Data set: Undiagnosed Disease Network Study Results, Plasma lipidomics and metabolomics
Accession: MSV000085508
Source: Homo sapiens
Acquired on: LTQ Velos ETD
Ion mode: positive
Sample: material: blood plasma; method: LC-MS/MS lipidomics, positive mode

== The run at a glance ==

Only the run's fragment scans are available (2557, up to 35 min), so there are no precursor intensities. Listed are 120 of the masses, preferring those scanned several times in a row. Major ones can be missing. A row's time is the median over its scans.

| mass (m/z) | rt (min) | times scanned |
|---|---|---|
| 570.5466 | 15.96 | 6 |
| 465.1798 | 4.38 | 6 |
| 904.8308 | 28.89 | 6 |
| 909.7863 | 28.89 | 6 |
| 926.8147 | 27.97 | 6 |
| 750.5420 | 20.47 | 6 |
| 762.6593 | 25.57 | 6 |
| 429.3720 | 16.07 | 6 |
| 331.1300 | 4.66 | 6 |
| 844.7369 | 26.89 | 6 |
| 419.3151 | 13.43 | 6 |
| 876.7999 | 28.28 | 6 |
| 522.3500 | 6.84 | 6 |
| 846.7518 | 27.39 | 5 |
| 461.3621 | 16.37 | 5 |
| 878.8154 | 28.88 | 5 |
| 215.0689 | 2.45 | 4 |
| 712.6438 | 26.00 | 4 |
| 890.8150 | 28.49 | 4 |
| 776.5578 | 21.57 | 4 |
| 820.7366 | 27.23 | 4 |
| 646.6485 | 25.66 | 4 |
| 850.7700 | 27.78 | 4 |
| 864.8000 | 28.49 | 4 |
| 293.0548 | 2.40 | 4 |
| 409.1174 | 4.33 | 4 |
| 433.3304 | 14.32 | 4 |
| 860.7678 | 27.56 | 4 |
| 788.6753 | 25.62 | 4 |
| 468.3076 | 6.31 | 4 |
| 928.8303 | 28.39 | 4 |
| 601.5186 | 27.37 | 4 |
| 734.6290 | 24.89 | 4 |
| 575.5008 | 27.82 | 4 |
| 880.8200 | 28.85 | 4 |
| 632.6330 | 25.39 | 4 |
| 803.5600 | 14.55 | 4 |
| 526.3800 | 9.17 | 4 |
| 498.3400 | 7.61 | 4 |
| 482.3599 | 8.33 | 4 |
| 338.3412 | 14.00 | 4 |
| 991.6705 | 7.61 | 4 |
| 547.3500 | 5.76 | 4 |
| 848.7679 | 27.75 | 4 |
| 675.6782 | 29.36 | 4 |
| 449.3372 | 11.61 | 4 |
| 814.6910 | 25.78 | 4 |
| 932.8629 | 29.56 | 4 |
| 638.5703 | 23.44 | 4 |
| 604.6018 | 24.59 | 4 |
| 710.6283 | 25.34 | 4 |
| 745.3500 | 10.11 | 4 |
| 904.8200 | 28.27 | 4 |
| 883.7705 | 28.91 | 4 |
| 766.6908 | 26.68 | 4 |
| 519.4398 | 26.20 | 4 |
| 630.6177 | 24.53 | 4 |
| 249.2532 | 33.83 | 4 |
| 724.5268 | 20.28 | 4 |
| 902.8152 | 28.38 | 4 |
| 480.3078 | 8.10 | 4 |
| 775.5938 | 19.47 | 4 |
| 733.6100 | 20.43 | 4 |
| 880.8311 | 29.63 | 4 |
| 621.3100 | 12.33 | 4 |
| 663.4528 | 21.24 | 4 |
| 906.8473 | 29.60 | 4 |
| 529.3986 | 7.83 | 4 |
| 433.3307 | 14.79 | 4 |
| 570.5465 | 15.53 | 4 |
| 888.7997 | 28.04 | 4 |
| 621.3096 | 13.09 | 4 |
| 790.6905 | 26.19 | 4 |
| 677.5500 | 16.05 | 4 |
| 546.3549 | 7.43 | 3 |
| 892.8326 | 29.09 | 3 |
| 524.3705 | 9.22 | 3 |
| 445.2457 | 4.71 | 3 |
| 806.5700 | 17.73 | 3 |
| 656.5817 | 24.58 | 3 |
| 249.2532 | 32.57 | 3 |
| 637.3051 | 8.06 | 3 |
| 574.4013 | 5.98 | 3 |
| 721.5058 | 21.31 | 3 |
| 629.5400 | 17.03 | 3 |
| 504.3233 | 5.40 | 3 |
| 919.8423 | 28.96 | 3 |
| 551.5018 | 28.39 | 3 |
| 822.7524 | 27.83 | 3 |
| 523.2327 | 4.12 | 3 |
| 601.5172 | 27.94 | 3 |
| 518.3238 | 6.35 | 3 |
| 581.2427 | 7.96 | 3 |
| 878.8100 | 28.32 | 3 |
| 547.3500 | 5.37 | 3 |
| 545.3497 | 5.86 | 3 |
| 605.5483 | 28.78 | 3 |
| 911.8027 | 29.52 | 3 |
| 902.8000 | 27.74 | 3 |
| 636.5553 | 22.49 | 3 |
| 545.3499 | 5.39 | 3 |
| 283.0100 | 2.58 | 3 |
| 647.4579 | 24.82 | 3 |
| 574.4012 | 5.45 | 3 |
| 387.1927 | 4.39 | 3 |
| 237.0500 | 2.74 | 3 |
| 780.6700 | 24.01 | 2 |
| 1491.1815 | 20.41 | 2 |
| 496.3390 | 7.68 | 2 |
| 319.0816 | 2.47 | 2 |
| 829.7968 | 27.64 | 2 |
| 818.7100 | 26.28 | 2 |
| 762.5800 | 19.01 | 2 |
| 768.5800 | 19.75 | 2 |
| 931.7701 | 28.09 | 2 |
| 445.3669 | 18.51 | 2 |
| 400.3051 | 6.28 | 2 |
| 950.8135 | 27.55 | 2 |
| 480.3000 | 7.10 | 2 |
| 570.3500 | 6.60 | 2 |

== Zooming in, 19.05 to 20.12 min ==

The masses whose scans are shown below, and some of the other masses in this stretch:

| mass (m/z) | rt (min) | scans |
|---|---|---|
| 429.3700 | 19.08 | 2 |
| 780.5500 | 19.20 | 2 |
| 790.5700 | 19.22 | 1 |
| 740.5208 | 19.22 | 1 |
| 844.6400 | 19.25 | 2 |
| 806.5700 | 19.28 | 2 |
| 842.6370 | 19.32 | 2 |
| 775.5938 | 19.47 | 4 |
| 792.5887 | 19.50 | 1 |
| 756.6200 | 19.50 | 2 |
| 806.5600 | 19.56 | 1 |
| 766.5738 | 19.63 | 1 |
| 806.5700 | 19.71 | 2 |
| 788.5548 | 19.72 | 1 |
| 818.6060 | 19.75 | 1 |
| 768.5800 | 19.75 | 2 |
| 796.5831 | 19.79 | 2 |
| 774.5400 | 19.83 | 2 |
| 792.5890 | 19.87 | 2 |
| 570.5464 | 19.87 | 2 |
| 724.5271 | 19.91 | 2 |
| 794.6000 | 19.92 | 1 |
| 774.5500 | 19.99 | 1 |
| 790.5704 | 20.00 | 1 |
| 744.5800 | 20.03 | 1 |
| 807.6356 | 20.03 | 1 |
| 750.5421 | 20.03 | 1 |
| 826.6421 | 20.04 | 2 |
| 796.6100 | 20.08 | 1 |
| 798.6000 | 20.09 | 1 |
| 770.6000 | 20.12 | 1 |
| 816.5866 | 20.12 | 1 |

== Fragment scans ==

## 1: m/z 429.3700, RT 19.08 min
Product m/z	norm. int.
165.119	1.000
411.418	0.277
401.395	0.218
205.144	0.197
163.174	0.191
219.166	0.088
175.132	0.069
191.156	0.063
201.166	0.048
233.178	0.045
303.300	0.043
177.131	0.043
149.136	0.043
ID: Composition C29H49O2+; not identified further. A better scan would help confirm this. Some main peaks are unassigned, so the spectrum may be mixed.

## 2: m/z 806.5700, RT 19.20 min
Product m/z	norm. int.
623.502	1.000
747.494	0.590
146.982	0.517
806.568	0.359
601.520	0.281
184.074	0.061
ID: Probably PC 36:3, C44H82NO8P, as [M+Na]+. Confidence 0.84.
Peaks: 806.568 C44H82NNaO8P+ (precursor); 747.494 C41H73NaO8P+ loss of C3H9N; 601.520 C39H69O4+; 146.982 C2H5NaO4P+

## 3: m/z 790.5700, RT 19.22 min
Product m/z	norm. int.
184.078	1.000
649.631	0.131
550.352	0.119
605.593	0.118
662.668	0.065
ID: Best ion formula, uncertain: C46H81NO7P+. A better scan would help confirm this. Some main peaks are unassigned, so the spectrum may be mixed.

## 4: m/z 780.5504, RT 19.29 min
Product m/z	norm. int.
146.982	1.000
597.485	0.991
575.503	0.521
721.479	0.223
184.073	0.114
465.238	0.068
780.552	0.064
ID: C42H80NNaO8P+; most likely C42H80NO8P as [M+Na]+. No structure assigned. Confidence 0.83. Likely class: Glycerophospholipids.
Peaks: 780.552 C42H80NNaO8P+ (precursor); 721.479 C39H71NaO8P+ loss of C3H9N; 575.503 C37H67O4+; 465.238 C23H39NaO6P+; 146.982 C2H5NaO4P+

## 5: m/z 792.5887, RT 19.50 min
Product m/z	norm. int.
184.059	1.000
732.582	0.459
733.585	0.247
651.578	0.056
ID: Best ion formula, uncertain: C46H83NO7P+.

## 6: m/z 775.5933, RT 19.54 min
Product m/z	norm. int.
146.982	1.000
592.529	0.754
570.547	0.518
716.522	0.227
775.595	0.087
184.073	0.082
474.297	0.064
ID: Best ion formula, uncertain: C42H84N2O8P+. A better scan would help confirm this. Confidence 0.78.
Peaks: 775.595 C42H84N2O8P+ (precursor); 716.522 C39H75NO8P+ loss of C3H9N; 592.529 C37H70NO4+ loss of C5H14NO4P; 474.297 C24H45NO6P+; 184.073 C5H15NO4P+

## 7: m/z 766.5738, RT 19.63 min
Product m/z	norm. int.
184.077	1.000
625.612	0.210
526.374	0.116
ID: Composition C44H81NO7P+; not identified further.

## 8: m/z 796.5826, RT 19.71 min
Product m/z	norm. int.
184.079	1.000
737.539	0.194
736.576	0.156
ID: Composition C45H83NO8P+; not identified further. A better scan would help confirm this. Some main peaks are unassigned, so the spectrum may be mixed.

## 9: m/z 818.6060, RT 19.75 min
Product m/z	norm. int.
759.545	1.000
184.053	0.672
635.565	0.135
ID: Best ion formula, uncertain: C48H85NO7P+. A better scan would help confirm this. Some main peaks are unassigned, so the spectrum may be mixed.

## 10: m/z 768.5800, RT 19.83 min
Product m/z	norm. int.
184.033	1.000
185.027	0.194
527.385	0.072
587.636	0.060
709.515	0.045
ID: Best ion formula, uncertain: C44H81NO7P+. What was isolated is the M+2 isotope of that ion.

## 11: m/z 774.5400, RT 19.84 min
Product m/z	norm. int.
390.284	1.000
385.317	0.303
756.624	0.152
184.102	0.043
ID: Composition C45H77NO7P+; not identified further. A better scan would help confirm this.

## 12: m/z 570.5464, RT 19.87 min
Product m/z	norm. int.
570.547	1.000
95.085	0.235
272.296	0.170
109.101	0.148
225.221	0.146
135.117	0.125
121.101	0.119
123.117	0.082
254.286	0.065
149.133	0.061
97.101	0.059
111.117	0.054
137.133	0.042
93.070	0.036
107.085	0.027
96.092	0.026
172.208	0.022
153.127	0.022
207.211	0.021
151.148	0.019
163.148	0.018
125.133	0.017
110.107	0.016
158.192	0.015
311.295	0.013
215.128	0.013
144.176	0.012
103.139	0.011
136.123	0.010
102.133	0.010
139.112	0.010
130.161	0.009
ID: Best ion formula, uncertain: C35H72NO4+. A better scan would help confirm this. Confidence 0.67.
Peaks: 570.547 C35H72NO4+ (precursor); 311.295 C20H39O2+; 225.221 C15H29O+; 215.128 C11H19O4+; 207.211 C15H27+; 163.148 C12H19+; 153.127 C10H17O+; 151.148 C11H19+; 149.133 C11H17+; 139.112 C9H15O+; 137.133 C10H17+; 135.117 C10H15+; 125.133 C9H17+; 123.117 C9H15+; 121.101 C9H13+; 111.117 C8H15+; 109.101 C8H13+; 107.085 C8H11+; 97.101 C7H13+; 95.085 C7H11+; 93.070 C7H9+

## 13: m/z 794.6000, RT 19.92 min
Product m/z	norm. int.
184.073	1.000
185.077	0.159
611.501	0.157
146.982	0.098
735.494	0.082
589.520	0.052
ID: Best ion formula, uncertain: C46H85NO7P+. Confidence 0.63. Likely class: Glycerophospholipids.
Peaks: 589.520 C38H69O4+; 184.073 C5H15NO4P+

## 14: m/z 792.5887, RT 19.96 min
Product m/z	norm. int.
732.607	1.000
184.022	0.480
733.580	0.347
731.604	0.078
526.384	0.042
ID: Best ion formula, uncertain: C46H83NO7P+. Confidence 0.80. Likely class: Glycerophospholipids.

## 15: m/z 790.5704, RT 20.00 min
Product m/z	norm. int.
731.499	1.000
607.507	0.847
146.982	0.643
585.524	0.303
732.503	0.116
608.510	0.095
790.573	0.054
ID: C44H82NNaO7P+; most likely C44H82NO7P as [M+Na]+. No structure assigned. Confidence 0.75. Likely class: Glycerophospholipids.
Peaks: 790.573 C44H82NNaO7P+ (precursor); 731.499 C41H73NaO7P+ loss of C3H9N; 585.524 C39H69O3+; 146.982 C2H5NaO4P+

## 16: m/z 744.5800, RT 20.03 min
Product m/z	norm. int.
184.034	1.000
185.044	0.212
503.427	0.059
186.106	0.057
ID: Best ion formula, uncertain: C42H81NO7P+. What was isolated is the M+2 isotope of that ion.

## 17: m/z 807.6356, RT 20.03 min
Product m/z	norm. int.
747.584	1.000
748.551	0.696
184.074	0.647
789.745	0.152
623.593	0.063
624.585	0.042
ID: Best ion formula, uncertain: C47H88N2O6P+.

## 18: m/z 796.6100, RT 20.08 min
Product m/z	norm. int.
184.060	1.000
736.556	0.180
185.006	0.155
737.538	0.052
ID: A weak lead: PC O-38:5, C46H84NO7P, [M+H]+. What was isolated is the M+2 isotope of that ion. Confidence 0.54.

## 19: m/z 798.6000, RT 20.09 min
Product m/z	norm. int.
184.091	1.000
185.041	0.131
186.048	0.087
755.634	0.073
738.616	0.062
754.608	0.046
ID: Best ion formula, uncertain: C45H85NO8P+. A better scan would help confirm this. Some main peaks are unassigned, so the spectrum may be mixed.

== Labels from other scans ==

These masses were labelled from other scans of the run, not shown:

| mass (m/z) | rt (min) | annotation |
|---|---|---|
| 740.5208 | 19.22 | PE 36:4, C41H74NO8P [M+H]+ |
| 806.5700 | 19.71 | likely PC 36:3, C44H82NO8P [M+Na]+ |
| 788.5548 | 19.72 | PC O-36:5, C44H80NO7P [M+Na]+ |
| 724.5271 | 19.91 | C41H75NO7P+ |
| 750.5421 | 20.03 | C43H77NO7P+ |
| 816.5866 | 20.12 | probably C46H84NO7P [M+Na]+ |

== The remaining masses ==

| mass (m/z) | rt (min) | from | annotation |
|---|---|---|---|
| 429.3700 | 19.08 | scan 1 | probably C29H49O2+ (the spectrum may be mixed) |
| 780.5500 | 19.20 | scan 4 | probably C42H80NO8P [M+Na]+ |
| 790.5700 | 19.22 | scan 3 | tentatively C46H81NO7P+ (the spectrum may be mixed) |
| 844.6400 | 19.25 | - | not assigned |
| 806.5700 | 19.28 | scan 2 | likely PC 36:3, C44H82NO8P [M+Na]+ |
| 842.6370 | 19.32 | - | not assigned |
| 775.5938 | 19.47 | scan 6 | tentatively C42H84N2O8P+ |
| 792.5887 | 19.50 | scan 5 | tentatively C46H83NO7P+ |
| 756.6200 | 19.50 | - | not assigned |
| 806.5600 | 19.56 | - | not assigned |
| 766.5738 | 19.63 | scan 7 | probably C44H81NO7P+ |
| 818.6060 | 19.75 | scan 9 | tentatively C48H85NO7P+ (the spectrum may be mixed) |
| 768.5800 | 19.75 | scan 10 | perhaps an isotope peak of C44H81NO7P+ |
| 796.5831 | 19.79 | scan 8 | probably C45H83NO8P+ (the spectrum may be mixed) |
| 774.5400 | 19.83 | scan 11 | probably C45H77NO7P+ |
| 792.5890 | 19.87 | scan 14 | tentatively C46H83NO7P+ |
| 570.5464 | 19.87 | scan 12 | tentatively C35H72NO4+ |
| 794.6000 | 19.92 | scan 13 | tentatively C46H85NO7P+ |
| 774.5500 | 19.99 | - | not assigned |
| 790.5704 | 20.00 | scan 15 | probably C44H82NO7P [M+Na]+ |
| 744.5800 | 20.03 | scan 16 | perhaps an isotope peak of C42H81NO7P+ |
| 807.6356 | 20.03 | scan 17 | tentatively C47H88N2O6P+ |
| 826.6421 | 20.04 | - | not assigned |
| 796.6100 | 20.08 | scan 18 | perhaps an isotope peak of C46H85NO7P+ |
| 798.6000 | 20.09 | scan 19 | tentatively C45H85NO8P+ (the spectrum may be mixed) |
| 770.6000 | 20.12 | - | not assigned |